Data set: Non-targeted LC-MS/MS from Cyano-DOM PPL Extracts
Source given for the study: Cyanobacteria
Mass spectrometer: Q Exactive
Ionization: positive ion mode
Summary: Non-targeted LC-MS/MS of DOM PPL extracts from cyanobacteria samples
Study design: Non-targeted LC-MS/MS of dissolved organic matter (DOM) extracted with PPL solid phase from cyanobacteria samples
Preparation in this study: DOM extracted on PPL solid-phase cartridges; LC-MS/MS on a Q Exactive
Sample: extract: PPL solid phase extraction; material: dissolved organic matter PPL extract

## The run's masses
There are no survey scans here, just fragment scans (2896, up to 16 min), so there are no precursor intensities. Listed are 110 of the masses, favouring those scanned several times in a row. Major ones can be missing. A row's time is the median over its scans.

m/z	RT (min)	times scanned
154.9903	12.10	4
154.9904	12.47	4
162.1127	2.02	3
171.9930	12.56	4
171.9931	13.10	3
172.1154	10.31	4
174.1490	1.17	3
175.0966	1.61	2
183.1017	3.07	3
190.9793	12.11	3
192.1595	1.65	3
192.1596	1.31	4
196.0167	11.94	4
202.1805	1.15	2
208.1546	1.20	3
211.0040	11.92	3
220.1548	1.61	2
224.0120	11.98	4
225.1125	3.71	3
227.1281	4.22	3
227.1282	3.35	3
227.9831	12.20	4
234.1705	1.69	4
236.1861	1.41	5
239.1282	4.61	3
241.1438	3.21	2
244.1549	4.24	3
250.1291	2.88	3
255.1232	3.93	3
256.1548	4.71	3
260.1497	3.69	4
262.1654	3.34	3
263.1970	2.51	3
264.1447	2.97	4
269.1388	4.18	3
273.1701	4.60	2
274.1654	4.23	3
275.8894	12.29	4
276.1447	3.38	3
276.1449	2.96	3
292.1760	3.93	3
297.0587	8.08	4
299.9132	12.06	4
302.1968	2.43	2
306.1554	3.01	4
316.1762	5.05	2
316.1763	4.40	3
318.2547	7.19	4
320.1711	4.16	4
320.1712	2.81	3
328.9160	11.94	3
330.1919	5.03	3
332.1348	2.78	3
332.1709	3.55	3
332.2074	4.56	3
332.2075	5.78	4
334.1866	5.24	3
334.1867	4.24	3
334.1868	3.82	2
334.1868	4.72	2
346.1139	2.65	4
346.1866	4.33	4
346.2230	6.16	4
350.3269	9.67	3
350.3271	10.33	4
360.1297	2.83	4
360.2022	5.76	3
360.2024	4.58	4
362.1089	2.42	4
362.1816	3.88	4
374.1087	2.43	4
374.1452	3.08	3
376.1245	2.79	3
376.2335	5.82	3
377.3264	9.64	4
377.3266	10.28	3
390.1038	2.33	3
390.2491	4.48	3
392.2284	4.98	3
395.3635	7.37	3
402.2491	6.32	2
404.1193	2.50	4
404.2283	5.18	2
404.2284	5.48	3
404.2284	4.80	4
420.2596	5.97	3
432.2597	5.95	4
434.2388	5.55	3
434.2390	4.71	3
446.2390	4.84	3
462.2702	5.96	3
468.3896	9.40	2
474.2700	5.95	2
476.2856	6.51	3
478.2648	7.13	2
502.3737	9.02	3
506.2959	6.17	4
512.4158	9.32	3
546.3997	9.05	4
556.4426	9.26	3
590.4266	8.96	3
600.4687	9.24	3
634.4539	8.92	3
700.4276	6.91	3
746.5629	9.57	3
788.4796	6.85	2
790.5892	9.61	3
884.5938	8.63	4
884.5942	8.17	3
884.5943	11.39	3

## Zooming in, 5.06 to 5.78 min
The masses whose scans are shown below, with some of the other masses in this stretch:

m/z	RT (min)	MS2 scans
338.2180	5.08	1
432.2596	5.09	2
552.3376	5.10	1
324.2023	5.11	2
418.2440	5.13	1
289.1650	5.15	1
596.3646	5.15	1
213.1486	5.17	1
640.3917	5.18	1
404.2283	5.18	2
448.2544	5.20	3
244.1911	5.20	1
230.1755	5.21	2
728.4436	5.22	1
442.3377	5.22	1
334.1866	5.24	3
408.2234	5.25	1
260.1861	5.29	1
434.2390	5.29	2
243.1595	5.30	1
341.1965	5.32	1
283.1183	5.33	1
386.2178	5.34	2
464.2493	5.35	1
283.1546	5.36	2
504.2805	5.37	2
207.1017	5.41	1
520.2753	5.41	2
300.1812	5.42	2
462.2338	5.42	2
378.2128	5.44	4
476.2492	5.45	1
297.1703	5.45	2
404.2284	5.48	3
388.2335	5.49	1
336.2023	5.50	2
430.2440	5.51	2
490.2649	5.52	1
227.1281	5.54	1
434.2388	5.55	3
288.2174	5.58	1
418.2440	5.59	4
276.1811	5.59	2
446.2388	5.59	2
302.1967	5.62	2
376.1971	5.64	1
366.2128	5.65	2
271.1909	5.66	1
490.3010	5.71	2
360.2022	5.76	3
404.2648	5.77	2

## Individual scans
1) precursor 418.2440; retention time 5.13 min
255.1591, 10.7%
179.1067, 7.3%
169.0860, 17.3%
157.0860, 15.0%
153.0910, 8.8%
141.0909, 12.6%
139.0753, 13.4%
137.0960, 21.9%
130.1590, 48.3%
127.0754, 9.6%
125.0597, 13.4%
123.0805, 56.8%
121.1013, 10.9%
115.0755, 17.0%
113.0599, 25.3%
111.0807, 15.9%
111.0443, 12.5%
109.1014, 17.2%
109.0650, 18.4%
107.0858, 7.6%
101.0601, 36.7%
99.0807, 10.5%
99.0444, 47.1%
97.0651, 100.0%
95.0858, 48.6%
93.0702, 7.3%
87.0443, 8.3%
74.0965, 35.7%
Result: Ion formula probably C20H36NO8+. Estimated probability 0.80.
Peak formulas, by exact mass:
87.0443: C4H7O2+
93.0702: C7H9+
95.0858: C7H11+
97.0651: C6H9O+
99.0444: C5H7O2+
99.0807: C6H11O+
101.0601: C5H9O2+
107.0858: C8H11+
109.0650: C7H9O+
109.1014: C8H13+
111.0443: C6H7O2+
111.0807: C7H11O+
113.0599: C6H9O2+
115.0755: C6H11O2+
121.1013: C9H13+
125.0597: C7H9O2+
127.0754: C7H11O2+
137.0960: C9H13O+
139.0753: C8H11O2+
141.0909: C8H13O2+
153.0910: C9H13O2+
157.0860: C8H13O3+
169.0860: C9H13O3+
179.1067: C11H15O2+
255.1591: C14H23O4+

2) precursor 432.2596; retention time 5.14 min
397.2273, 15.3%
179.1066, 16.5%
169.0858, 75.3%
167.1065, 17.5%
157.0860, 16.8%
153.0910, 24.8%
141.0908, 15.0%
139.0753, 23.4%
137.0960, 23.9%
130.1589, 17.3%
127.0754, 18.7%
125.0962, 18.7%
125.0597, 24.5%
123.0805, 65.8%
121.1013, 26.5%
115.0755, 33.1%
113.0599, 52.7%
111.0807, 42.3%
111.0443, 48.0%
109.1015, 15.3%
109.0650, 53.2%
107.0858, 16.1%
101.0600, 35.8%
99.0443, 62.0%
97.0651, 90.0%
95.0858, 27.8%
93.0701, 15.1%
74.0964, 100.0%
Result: Ion formula probably C21H38NO8+. Estimated probability 0.89.
Peak formulas, by exact mass:
93.0701: C7H9+
95.0858: C7H11+
97.0651: C6H9O+
99.0443: C5H7O2+
101.0600: C5H9O2+
107.0858: C8H11+
109.0650: C7H9O+
109.1015: C8H13+
111.0443: C6H7O2+
111.0807: C7H11O+
113.0599: C6H9O2+
115.0755: C6H11O2+
121.1013: C9H13+
125.0597: C7H9O2+
125.0962: C8H13O+
127.0754: C7H11O2+
137.0960: C9H13O+
139.0753: C8H11O2+
141.0908: C8H13O2+
153.0910: C9H13O2+
157.0860: C8H13O3+
167.1065: C10H15O2+
169.0858: C9H13O3+
179.1066: C11H15O2+

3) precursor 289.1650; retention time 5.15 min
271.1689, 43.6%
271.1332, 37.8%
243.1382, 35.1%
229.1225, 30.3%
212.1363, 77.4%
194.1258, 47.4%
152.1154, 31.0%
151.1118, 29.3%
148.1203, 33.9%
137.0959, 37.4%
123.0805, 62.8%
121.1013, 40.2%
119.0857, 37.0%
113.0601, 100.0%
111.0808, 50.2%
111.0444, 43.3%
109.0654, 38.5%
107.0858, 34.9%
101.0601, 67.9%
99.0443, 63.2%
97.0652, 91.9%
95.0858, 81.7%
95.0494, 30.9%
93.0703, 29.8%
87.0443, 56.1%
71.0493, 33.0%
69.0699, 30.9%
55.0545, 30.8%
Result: Likely formula C14H24O6 ([M+H]+, ion C14H25O6+). Estimated probability 0.72.
Peak formulas, by exact mass:
55.0545: C4H7+
69.0699: C5H9+
71.0493: C4H7O+
87.0443: C4H7O2+
93.0703: C7H9+
95.0494: C6H7O+
95.0858: C7H11+
97.0652: C6H9O+
99.0443: C5H7O2+
101.0601: C5H9O2+
107.0858: C8H11+
109.0654: C7H9O+
111.0444: C6H7O2+
111.0808: C7H11O+
113.0601: C6H9O2+
119.0857: C9H11+
121.1013: C9H13+
137.0959: C9H13O+
151.1118: C10H15O+

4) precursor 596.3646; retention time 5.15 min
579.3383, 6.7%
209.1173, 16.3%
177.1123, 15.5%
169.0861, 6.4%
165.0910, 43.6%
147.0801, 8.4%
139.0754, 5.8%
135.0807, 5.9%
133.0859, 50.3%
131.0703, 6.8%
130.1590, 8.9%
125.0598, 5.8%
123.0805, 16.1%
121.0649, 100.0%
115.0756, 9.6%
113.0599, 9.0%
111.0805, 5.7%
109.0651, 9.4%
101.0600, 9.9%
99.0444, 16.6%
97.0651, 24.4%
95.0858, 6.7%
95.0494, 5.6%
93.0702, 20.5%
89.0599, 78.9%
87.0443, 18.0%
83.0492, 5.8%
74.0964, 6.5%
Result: Likely OCCOCCOCCOCCOCCOCCOCCOCCOCCOCCOCCOc1ccccc1 (C28H50O12, [M+NH4]+). Estimated probability 0.74.
Chance of each structure for C28H50O12 [M+NH4]+:
OCCOCCOCCOCCOCCOCCOCCOCCOCCOCCOCCOc1ccccc1: 0.74
none of these: 0.26
Peak formulas, by exact mass:
83.0492: C5H7O+
87.0443: C4H7O2+
89.0599: C4H9O2+ (*CCOCCO)
93.0702: C7H9+
95.0494: C6H7O+ (*Oc1ccccc1)
95.0858: C7H11+
97.0651: C6H9O+
99.0444: C5H7O2+
101.0600: C5H9O2+
109.0651: C7H9O+ (*COc1ccccc1)
111.0805: C7H11O+
113.0599: C6H9O2+
115.0756: C6H11O2+
121.0649: C8H9O+ (*CCOc1ccccc1)
125.0598: C7H9O2+
131.0703: C6H11O3+
133.0859: C6H13O3+ (*CCOCCOCCO)
135.0807: C9H11O+
139.0754: C8H11O2+ (*OCCOc1ccccc1)
147.0801: C10H11O+
165.0910: C10H13O2+ (*CCOCCOc1ccccc1)
169.0861: C9H13O3+
177.1123: C8H17O4+ (*CCOCCOCCOCCO)
209.1173: C12H17O3+ (*CCOCCOCCOc1ccccc1)
579.3383: C28H51O12+

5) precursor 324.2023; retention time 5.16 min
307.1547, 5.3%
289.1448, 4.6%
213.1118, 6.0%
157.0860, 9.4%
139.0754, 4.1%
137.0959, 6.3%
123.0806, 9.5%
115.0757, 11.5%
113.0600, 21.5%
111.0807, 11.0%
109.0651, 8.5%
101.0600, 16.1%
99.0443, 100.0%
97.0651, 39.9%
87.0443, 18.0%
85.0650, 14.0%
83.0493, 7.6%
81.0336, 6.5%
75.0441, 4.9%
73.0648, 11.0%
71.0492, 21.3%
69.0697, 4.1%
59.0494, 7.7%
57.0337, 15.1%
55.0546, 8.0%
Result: Tentatively C(COCCOCC1CO1)OCCOCCOCC1CO1 or a related isomer (C14H26O7, [M+NH4]+). Estimated probability 0.50.
Chance of each structure for C14H26O7 [M+NH4]+:
C(COCCOCC1CO1)OCCOCCOCC1CO1: 0.10
COCOC(C1COC(C)(C)O1)C1OC(C)(C)OC1CO: 0.03
none of these: 0.87
Peak formulas, by exact mass:
55.0546: C4H7+
57.0337: C3H5O+
59.0494: C3H7O+
69.0697: C5H9+
71.0492: C4H7O+
73.0648: C4H9O+
75.0441: C3H7O2+
81.0336: C5H5O+
83.0493: C5H7O+
85.0650: C5H9O+
87.0443: C4H7O2+
97.0651: C6H9O+
99.0443: C5H7O2+
101.0600: C5H9O2+
109.0651: C7H9O+
111.0807: C7H11O+
113.0600: C6H9O2+
115.0757: C6H11O2+
137.0959: C9H13O+
139.0754: C8H11O2+
157.0860: C8H13O3+
213.1118: C11H17O4+

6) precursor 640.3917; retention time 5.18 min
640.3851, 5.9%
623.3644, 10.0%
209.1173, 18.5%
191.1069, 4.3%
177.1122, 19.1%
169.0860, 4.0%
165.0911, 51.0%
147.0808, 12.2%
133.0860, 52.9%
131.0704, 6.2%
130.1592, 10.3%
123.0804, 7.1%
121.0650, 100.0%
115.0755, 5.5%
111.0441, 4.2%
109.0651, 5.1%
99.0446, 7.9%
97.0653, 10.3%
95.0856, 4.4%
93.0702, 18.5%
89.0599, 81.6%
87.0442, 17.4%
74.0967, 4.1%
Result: Likely OCCOCCOCCOCCOCCOCCOCCOCCOCCOCCOCCOCCOc1ccccc1 (C30H54O13, [M+NH4]+). Estimated probability 0.74.
Chance of each structure for C30H54O13 [M+NH4]+:
OCCOCCOCCOCCOCCOCCOCCOCCOCCOCCOCCOCCOc1ccccc1: 0.74
none of these: 0.26
Peak formulas, by exact mass:
87.0442: C4H7O2+
89.0599: C4H9O2+ (*CCOCCO)
93.0702: C7H9+
95.0856: C7H11+
97.0653: C6H9O+
99.0446: C5H7O2+
109.0651: C7H9O+ (*COc1ccccc1)
111.0441: C6H7O2+
115.0755: C6H11O2+
121.0650: C8H9O+ (*CCOc1ccccc1)
131.0704: C6H11O3+
133.0860: C6H13O3+ (*CCOCCOCCO)
147.0808: C10H11O+
165.0911: C10H13O2+ (*CCOCCOc1ccccc1)
169.0860: C9H13O3+
177.1122: C8H17O4+ (*CCOCCOCCOCCO)
191.1069: C12H15O2+
209.1173: C12H17O3+ (*CCOCCOCCOc1ccccc1)
623.3644: C30H55O13+
640.3851: C30H58NO13+ precursor

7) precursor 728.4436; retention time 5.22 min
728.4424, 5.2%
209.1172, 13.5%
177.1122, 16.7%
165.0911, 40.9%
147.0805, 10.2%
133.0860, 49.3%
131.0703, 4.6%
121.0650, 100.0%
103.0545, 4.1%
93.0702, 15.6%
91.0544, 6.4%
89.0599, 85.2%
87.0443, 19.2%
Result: Tentatively OCCOCCOCCOCCOCCOCCOCCOCCOCCOCCOCCOCCOCCOCCOc1ccccc1 (C34H62O15, [M+NH4]+). Estimated probability 0.64.
Chance of each structure for C34H62O15 [M+NH4]+:
OCCOCCOCCOCCOCCOCCOCCOCCOCCOCCOCCOCCOCCOCCOc1ccccc1: 0.64
none of these: 0.36
Peak formulas, by exact mass:
87.0443: C4H7O2+
89.0599: C4H9O2+
91.0544: C7H7+
93.0702: C7H9+
103.0545: C8H7+
121.0650: C8H9O+
131.0703: C6H11O3+
133.0860: C6H13O3+
147.0805: C10H11O+
165.0911: C10H13O2+
177.1122: C8H17O4+
209.1172: C12H17O3+
728.4424: C34H66NO15+ precursor

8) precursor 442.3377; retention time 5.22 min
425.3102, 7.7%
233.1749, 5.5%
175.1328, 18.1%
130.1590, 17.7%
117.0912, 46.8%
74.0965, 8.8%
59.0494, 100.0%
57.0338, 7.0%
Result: Likely PPG (7), CC(O)COC(C)COC(C)COC(C)COC(C)COC(C)COC(C)CO (C21H44O8, [M+NH4]+). Estimated probability 0.85.
Chance of each structure for C21H44O8 [M+NH4]+:
PPG (7), CC(O)COC(C)COC(C)COC(C)COC(C)COC(C)COC(C)CO: 0.85
CC(O)COCC(C)OCC(C)OCC(C)OCC(C)OCC(C)OCC(C)O: 0.03
none of these: 0.12
Peak formulas, by exact mass:
57.0338: C3H5O+
59.0494: C3H7O+
117.0912: C6H13O2+
175.1328: C9H19O3+
233.1749: C12H25O4+
425.3102: C21H45O8+

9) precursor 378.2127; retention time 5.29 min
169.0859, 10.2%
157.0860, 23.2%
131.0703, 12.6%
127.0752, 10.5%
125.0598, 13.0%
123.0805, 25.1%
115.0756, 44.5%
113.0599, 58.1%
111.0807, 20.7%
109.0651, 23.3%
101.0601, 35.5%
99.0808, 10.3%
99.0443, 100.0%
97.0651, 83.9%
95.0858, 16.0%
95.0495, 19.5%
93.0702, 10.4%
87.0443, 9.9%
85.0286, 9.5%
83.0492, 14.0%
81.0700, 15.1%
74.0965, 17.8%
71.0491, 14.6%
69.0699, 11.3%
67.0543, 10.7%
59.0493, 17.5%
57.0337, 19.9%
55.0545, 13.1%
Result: Likely formula C17H28O8 ([M+NH4]+, ion C17H32NO8+). A better scan would help confirm this. Estimated probability 0.73.
Peak formulas, by exact mass:
55.0545: C4H7+
57.0337: C3H5O+
59.0493: C3H7O+
67.0543: C5H7+
69.0699: C5H9+
71.0491: C4H7O+
81.0700: C6H9+
83.0492: C5H7O+
85.0286: C4H5O2+
87.0443: C4H7O2+
93.0702: C7H9+
95.0495: C6H7O+
95.0858: C7H11+
97.0651: C6H9O+
99.0443: C5H7O2+
99.0808: C6H11O+
101.0601: C5H9O2+
109.0651: C7H9O+
111.0807: C7H11O+
113.0599: C6H9O2+
115.0756: C6H11O2+
125.0598: C7H9O2+
127.0752: C7H11O2+
131.0703: C6H11O3+
157.0860: C8H13O3+
169.0859: C9H13O3+

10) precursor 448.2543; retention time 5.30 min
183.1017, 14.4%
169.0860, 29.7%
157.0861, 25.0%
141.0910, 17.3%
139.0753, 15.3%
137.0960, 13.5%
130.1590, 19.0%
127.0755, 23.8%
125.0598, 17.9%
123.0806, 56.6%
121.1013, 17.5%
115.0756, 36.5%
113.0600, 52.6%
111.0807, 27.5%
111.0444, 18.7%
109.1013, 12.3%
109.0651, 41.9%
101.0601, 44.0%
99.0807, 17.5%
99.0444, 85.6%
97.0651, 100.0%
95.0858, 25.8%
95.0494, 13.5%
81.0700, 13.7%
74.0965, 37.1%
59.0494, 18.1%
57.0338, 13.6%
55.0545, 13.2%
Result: Ion formula probably C21H38NO9+. This ion alone may not settle the call. Estimated probability 0.71.
Peak formulas, by exact mass:
55.0545: C4H7+
57.0338: C3H5O+
59.0494: C3H7O+
74.0965: C4H12N+
81.0700: C6H9+
95.0494: C6H7O+
95.0858: C7H11+
97.0651: C6H9O+
99.0444: C5H7O2+
99.0807: C6H11O+
101.0601: C5H9O2+
109.0651: C7H9O+
109.1013: C8H13+
111.0444: C6H7O2+
111.0807: C7H11O+
113.0600: C6H9O2+
115.0756: C6H11O2+
121.1013: C9H13+
125.0598: C7H9O2+
127.0755: C7H11O2+
130.1590: C8H20N+
137.0960: C9H13O+
139.0753: C8H11O2+
141.0910: C8H13O2+
157.0861: C8H13O3+
169.0860: C9H13O3+
183.1017: C10H15O3+

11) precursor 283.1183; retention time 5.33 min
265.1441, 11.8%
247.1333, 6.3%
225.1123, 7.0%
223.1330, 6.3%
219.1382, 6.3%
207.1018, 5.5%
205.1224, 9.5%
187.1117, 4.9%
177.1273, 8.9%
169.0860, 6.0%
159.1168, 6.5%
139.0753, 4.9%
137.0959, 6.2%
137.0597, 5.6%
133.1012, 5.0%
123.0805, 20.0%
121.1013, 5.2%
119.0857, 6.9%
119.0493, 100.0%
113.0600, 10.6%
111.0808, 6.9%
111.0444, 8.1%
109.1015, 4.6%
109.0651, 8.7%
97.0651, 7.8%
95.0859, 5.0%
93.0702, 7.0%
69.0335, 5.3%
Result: Likely formula C14H18O6 ([M+H]+, ion C14H19O6+). Estimated probability 0.80.
Peak formulas, by exact mass:
69.0335: C4H5O+
93.0702: C7H9+
95.0859: C7H11+
97.0651: C6H9O+
109.0651: C7H9O+
109.1015: C8H13+
111.0444: C6H7O2+
111.0808: C7H11O+
113.0600: C6H9O2+
119.0493: C8H7O+
119.0857: C9H11+
121.1013: C9H13+
133.1012: C10H13+
137.0597: C8H9O2+
137.0959: C9H13O+
139.0753: C8H11O2+
159.1168: C12H15+
169.0860: C9H13O3+
177.1273: C12H17O+
187.1117: C13H15O+
205.1224: C13H17O2+
207.1018: C12H15O3+
225.1123: C12H17O4+

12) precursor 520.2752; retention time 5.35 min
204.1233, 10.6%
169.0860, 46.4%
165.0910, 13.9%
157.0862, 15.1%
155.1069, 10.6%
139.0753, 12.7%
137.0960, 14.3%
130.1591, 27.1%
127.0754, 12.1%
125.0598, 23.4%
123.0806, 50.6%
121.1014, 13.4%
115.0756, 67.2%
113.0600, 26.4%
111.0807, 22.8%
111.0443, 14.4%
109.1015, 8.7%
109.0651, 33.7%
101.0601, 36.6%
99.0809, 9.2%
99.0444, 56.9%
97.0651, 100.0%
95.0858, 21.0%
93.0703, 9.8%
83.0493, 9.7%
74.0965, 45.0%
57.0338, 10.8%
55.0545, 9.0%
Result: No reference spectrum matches. Candidate ion formulas, none certain: C24H42NO11+, score 0.41. Small ions: 130.1591 C8H20N+, 121.1014 C9H13+, 109.1015 C8H13+, 95.0858 C7H11+, 93.0703 C7H9+, 74.0965 C4H12N+, 57.0338 C3H5O+, 55.0545 C4H7+.

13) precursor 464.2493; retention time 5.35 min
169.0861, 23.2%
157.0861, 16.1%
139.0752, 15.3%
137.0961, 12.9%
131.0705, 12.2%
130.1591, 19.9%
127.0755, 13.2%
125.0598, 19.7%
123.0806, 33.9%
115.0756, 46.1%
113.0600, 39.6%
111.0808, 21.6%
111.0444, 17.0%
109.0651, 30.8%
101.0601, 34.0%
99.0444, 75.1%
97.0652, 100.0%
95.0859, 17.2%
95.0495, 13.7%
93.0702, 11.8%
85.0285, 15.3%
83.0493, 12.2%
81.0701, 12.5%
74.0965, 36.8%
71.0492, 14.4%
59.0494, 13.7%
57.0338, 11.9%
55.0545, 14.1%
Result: Ion formula probably C21H38NO10+. This spectrum alone may not be enough to confirm it. Estimated probability 0.53.
Peak formulas, by exact mass:
55.0545: C4H7+
57.0338: C3H5O+
59.0494: C3H7O+
71.0492: C4H7O+
81.0701: C6H9+
83.0493: C5H7O+
85.0285: C4H5O2+
93.0702: C7H9+
95.0495: C6H7O+
95.0859: C7H11+
97.0652: C6H9O+
99.0444: C5H7O2+
101.0601: C5H9O2+
109.0651: C7H9O+
111.0444: C6H7O2+
111.0808: C7H11O+
113.0600: C6H9O2+
115.0756: C6H11O2+
125.0598: C7H9O2+
127.0755: C7H11O2+
131.0705: C6H11O3+
137.0961: C9H13O+
139.0752: C8H11O2+
157.0861: C8H13O3+
169.0861: C9H13O3+

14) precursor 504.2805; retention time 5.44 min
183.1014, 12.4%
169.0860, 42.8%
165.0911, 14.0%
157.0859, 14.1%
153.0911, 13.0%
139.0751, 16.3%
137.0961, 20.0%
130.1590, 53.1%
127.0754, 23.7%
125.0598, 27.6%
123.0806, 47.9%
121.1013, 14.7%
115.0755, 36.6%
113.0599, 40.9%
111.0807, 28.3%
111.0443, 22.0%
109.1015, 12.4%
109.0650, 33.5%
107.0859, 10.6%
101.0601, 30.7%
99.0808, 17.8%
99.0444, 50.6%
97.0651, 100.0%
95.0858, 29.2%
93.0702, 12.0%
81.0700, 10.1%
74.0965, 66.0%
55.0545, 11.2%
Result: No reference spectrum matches. Candidate ion formulas, none certain: C24H42NO10+, score 0.43. Small ions: 130.1590 C8H20N+, 121.1013 C9H13+, 109.1015 C8H13+, 107.0859 C8H11+, 95.0858 C7H11+, 93.0702 C7H9+, 81.0700 C6H9+, 74.0965 C4H12N+, 55.0545 C4H7+.

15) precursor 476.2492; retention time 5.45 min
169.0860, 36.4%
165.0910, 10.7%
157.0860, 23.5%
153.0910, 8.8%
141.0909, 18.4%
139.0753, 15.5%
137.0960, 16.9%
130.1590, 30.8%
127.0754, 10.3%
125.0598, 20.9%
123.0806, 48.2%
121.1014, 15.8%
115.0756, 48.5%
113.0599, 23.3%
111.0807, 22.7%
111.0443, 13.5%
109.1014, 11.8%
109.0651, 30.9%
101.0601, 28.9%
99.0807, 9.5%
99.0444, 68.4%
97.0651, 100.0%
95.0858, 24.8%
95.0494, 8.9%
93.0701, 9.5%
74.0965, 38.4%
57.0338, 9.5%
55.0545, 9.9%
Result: Ion formula probably C22H38NO10+. Estimated probability 0.84.
Peak formulas, by exact mass:
55.0545: C4H7+
57.0338: C3H5O+
93.0701: C7H9+
95.0494: C6H7O+
95.0858: C7H11+
97.0651: C6H9O+
99.0444: C5H7O2+
99.0807: C6H11O+
101.0601: C5H9O2+
109.0651: C7H9O+
109.1014: C8H13+
111.0443: C6H7O2+
111.0807: C7H11O+
113.0599: C6H9O2+
115.0756: C6H11O2+
121.1014: C9H13+
125.0598: C7H9O2+
127.0754: C7H11O2+
137.0960: C9H13O+
139.0753: C8H11O2+
141.0909: C8H13O2+
153.0910: C9H13O2+
157.0860: C8H13O3+
165.0910: C10H13O2+
169.0860: C9H13O3+

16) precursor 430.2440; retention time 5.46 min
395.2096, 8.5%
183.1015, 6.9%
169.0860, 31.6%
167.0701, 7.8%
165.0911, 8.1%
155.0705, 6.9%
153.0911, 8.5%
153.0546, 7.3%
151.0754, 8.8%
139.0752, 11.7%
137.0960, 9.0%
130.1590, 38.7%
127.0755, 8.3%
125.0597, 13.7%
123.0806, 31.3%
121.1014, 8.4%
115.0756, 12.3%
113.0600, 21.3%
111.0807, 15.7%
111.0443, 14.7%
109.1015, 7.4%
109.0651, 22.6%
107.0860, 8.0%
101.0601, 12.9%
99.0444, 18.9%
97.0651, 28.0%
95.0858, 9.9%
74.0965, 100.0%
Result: Ion formula probably C21H36NO8+. Estimated probability 0.89.
Peak formulas, by exact mass:
95.0858: C7H11+
97.0651: C6H9O+
99.0444: C5H7O2+
101.0601: C5H9O2+
107.0860: C8H11+
109.0651: C7H9O+
109.1015: C8H13+
111.0443: C6H7O2+
111.0807: C7H11O+
113.0600: C6H9O2+
115.0756: C6H11O2+
121.1014: C9H13+
125.0597: C7H9O2+
127.0755: C7H11O2+
137.0960: C9H13O+
139.0752: C8H11O2+
151.0754: C9H11O2+
153.0546: C8H9O3+
153.0911: C9H13O2+
155.0705: C8H11O3+
165.0911: C10H13O2+
167.0701: C9H11O3+
169.0860: C9H13O3+
183.1015: C10H15O3+

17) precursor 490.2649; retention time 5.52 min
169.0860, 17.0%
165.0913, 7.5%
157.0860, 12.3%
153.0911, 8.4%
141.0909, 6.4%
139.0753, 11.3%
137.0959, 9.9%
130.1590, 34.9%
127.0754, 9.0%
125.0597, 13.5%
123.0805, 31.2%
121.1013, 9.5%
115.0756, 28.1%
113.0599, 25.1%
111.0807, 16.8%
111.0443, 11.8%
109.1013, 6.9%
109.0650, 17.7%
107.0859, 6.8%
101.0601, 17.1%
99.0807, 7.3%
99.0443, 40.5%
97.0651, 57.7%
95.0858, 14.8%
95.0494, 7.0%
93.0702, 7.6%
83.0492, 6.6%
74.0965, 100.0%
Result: Ion formula probably C23H40NO10+. Estimated probability 0.57.
Peak formulas, by exact mass:
83.0492: C5H7O+
93.0702: C7H9+
95.0494: C6H7O+
95.0858: C7H11+
97.0651: C6H9O+
99.0443: C5H7O2+
99.0807: C6H11O+
101.0601: C5H9O2+
107.0859: C8H11+
109.0650: C7H9O+
109.1013: C8H13+
111.0443: C6H7O2+
111.0807: C7H11O+
113.0599: C6H9O2+
115.0756: C6H11O2+
121.1013: C9H13+
125.0597: C7H9O2+
127.0754: C7H11O2+
137.0959: C9H13O+
139.0753: C8H11O2+
141.0909: C8H13O2+
153.0911: C9H13O2+
157.0860: C8H13O3+
165.0913: C10H13O2+
169.0860: C9H13O3+

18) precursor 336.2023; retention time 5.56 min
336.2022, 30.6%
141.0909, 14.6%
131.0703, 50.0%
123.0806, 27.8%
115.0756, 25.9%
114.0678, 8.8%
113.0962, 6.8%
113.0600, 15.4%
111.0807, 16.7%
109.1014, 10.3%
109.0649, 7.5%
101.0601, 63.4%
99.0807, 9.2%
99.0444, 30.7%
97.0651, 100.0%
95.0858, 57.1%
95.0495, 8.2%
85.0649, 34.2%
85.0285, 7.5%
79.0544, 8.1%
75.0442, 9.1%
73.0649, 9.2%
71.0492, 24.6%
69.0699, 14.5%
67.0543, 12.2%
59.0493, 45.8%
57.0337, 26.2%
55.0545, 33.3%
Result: Likely formula C15H26O7 ([M+NH4]+, ion C15H30NO7+). Estimated probability 0.84.
Peak formulas, by exact mass:
55.0545: C4H7+
57.0337: C3H5O+
59.0493: C3H7O+
67.0543: C5H7+
69.0699: C5H9+
71.0492: C4H7O+
73.0649: C4H9O+
75.0442: C3H7O2+
79.0544: C6H7+
85.0285: C4H5O2+
85.0649: C5H9O+
95.0495: C6H7O+
95.0858: C7H11+
97.0651: C6H9O+
99.0444: C5H7O2+
99.0807: C6H11O+
101.0601: C5H9O2+
109.0649: C7H9O+
109.1014: C8H13+
111.0807: C7H11O+
113.0600: C6H9O2+
113.0962: C7H13O+
115.0756: C6H11O2+
131.0703: C6H11O3+
141.0909: C8H13O2+
336.2022: C15H30NO7+ precursor

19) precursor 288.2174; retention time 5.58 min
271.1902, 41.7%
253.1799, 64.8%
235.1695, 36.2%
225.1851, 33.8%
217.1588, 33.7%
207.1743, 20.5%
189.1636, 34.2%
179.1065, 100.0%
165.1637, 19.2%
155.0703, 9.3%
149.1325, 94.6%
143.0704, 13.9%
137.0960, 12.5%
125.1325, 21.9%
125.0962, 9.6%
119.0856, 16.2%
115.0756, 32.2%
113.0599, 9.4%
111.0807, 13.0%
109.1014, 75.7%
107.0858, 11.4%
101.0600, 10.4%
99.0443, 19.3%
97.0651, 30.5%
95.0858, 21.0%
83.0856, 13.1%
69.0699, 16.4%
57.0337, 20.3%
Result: Likely formula C15H26O4 ([M+NH4]+, ion C15H30NO4+). Estimated probability 0.99.
Peak formulas, by exact mass:
57.0337: C3H5O+
69.0699: C5H9+
83.0856: C6H11+
95.0858: C7H11+
97.0651: C6H9O+
99.0443: C5H7O2+
101.0600: C5H9O2+
107.0858: C8H11+
109.1014: C8H13+
111.0807: C7H11O+
113.0599: C6H9O2+
115.0756: C6H11O2+
119.0856: C9H11+
125.0962: C8H13O+
125.1325: C9H17+
137.0960: C9H13O+
143.0704: C7H11O3+
149.1325: C11H17+
155.0703: C8H11O3+
165.1637: C12H21+
189.1636: C14H21+
207.1743: C14H23O+
217.1588: C15H21O+
225.1851: C14H25O2+
235.1695: C15H23O2+
253.1799: C15H25O3+
271.1902: C15H27O4+

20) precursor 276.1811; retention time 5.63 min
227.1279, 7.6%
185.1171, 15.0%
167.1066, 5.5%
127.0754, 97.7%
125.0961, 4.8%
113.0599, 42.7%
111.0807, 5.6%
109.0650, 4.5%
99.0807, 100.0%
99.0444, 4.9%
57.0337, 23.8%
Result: Likely formula C13H22O5 ([M+NH4]+, ion C13H26NO5+). Estimated probability 0.87.
Peak formulas, by exact mass:
57.0337: C3H5O+
99.0444: C5H7O2+
99.0807: C6H11O+
109.0650: C7H9O+
111.0807: C7H11O+
113.0599: C6H9O2+
125.0961: C8H13O+
127.0754: C7H11O2+
167.1066: C10H15O2+
185.1171: C10H17O3+
227.1279: C12H19O4+

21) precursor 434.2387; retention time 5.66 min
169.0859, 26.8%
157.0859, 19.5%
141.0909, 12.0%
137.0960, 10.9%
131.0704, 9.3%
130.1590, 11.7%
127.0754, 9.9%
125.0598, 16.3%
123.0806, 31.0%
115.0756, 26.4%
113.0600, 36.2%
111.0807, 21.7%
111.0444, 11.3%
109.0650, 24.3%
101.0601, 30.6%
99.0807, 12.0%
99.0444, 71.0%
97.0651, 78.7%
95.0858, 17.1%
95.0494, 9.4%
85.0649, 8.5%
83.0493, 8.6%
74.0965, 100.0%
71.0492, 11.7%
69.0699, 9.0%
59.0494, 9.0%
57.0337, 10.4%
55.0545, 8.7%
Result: Ion formula probably C20H36NO9+. Estimated probability 0.62.
Peak formulas, by exact mass:
55.0545: C4H7+
57.0337: C3H5O+
59.0494: C3H7O+
69.0699: C5H9+
71.0492: C4H7O+
83.0493: C5H7O+
85.0649: C5H9O+
95.0494: C6H7O+
95.0858: C7H11+
97.0651: C6H9O+
99.0444: C5H7O2+
99.0807: C6H11O+
101.0601: C5H9O2+
109.0650: C7H9O+
111.0444: C6H7O2+
111.0807: C7H11O+
113.0600: C6H9O2+
115.0756: C6H11O2+
125.0598: C7H9O2+
127.0754: C7H11O2+
131.0704: C6H11O3+
137.0960: C9H13O+
141.0909: C8H13O2+
157.0859: C8H13O3+
169.0859: C9H13O3+

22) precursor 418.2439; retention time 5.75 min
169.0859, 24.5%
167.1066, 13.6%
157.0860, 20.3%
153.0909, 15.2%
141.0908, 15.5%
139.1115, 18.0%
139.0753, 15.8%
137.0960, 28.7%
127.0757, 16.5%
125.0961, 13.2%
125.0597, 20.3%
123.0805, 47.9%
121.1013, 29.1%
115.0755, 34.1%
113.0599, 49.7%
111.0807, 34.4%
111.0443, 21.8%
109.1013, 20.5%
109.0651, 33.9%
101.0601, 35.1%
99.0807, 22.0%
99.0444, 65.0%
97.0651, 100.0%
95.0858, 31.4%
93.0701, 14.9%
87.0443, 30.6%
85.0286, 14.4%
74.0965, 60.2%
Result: Ion formula probably C20H36NO8+. Estimated probability 0.77.
Peak formulas, by exact mass:
85.0286: C4H5O2+
87.0443: C4H7O2+
93.0701: C7H9+
95.0858: C7H11+
97.0651: C6H9O+
99.0444: C5H7O2+
99.0807: C6H11O+
101.0601: C5H9O2+
109.0651: C7H9O+
109.1013: C8H13+
111.0443: C6H7O2+
111.0807: C7H11O+
113.0599: C6H9O2+
115.0755: C6H11O2+
121.1013: C9H13+
125.0597: C7H9O2+
125.0961: C8H13O+
127.0757: C7H11O2+
137.0960: C9H13O+
139.0753: C8H11O2+
139.1115: C9H15O+
141.0908: C8H13O2+
153.0909: C9H13O2+
157.0860: C8H13O3+
167.1066: C10H15O2+
169.0859: C9H13O3+

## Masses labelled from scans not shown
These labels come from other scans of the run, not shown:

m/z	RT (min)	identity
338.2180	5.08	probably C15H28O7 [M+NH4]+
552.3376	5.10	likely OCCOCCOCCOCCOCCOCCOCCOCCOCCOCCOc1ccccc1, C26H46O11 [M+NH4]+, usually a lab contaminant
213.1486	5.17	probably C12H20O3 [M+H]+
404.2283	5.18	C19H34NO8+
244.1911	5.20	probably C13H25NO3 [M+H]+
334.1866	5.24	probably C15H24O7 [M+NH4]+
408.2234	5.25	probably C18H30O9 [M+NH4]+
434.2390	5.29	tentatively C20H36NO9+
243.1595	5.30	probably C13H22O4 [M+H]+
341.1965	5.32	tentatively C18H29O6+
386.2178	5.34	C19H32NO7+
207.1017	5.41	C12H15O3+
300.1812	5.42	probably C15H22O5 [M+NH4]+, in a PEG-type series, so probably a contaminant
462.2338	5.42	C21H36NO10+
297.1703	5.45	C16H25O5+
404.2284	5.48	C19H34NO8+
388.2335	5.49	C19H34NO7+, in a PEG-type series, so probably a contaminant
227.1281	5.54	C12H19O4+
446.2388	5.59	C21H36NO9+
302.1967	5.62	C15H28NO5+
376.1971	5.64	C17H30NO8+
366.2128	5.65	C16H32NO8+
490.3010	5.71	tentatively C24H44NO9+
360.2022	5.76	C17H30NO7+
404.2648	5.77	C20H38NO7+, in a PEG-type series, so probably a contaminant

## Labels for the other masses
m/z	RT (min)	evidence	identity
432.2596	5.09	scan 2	tentatively C21H38NO8+, in a PEG-type series, so probably a contaminant
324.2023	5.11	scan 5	tentatively C(COCCOCC1CO1)OCCOCCOCC1CO1 or an isomer, C14H26O7 [M+NH4]+, usually a lab contaminant
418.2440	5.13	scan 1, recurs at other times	tentatively C20H36NO8+ (perhaps background, or a peak's tail)
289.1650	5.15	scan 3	probably C14H24O6 [M+H]+
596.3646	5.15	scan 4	likely OCCOCCOCCOCCOCCOCCOCCOCCOCCOCCOCCOc1ccccc1, C28H50O12 [M+NH4]+, usually a lab contaminant
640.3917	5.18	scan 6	likely OCCOCCOCCOCCOCCOCCOCCOCCOCCOCCOCCOCCOc1ccccc1, C30H54O13 [M+NH4]+, usually a lab contaminant
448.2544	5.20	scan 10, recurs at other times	tentatively C21H38NO9+ (perhaps background, or a peak's tail)
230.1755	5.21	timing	probably [M+NH4]+ of the molecule that gives 213.1486 (C12H20O3)
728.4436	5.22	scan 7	tentatively OCCOCCOCCOCCOCCOCCOCCOCCOCCOCCOCCOCCOCCOCCOc1ccccc1, C34H62O15 [M+NH4]+, usually a lab contaminant
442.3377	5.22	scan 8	likely PPG (7), C21H44O8 [M+NH4]+, usually a lab contaminant
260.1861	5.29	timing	probably [M+NH4]+ of the molecule that gives 243.1595 (C13H22O4)
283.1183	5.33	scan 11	probably C14H18O6 [M+H]+
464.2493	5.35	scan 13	tentatively C21H38NO10+
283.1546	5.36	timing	probably [M+H]+ of the molecule that gives 300.1812 (C15H22O5), in a PEG-type series, so probably a contaminant
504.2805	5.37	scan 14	unknown
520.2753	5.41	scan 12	unknown
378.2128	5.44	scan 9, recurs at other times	probably C17H28O8 [M+NH4]+ (perhaps background, or a peak's tail)
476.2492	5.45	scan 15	tentatively C22H38NO10+
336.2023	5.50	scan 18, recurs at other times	probably C15H26O7 [M+NH4]+ (perhaps background, or a peak's tail)
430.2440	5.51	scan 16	tentatively C21H36NO8+
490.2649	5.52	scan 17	tentatively C23H40NO10+
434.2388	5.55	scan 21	tentatively C20H36NO9+
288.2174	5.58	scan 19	probably C15H26O4 [M+NH4]+
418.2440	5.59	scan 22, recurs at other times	tentatively C20H36NO8+ (perhaps background, or a peak's tail)
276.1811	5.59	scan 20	probably C13H22O5 [M+NH4]+
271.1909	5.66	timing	probably [M+H]+ of the molecule that gives 288.2174 (C15H26O4)

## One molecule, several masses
- At 5.17 min, 2 masses probably come from one molecule, C12H20O3: 213.1486 [M+H]+ and 230.1755 [M+NH4]+.
- At 5.30 min, 2 masses probably come from one molecule, C13H22O4: 243.1595 [M+H]+ and 260.1861 [M+NH4]+.
- At 5.42 min, 2 masses probably come from one molecule, C15H22O5, in a PEG-type series, so probably a contaminant: 300.1812 [M+NH4]+ and 283.1546 [M+H]+.
- At 5.58 min, 2 masses probably come from one molecule, C15H26O4: 288.2174 [M+NH4]+ and 271.1909 [M+H]+.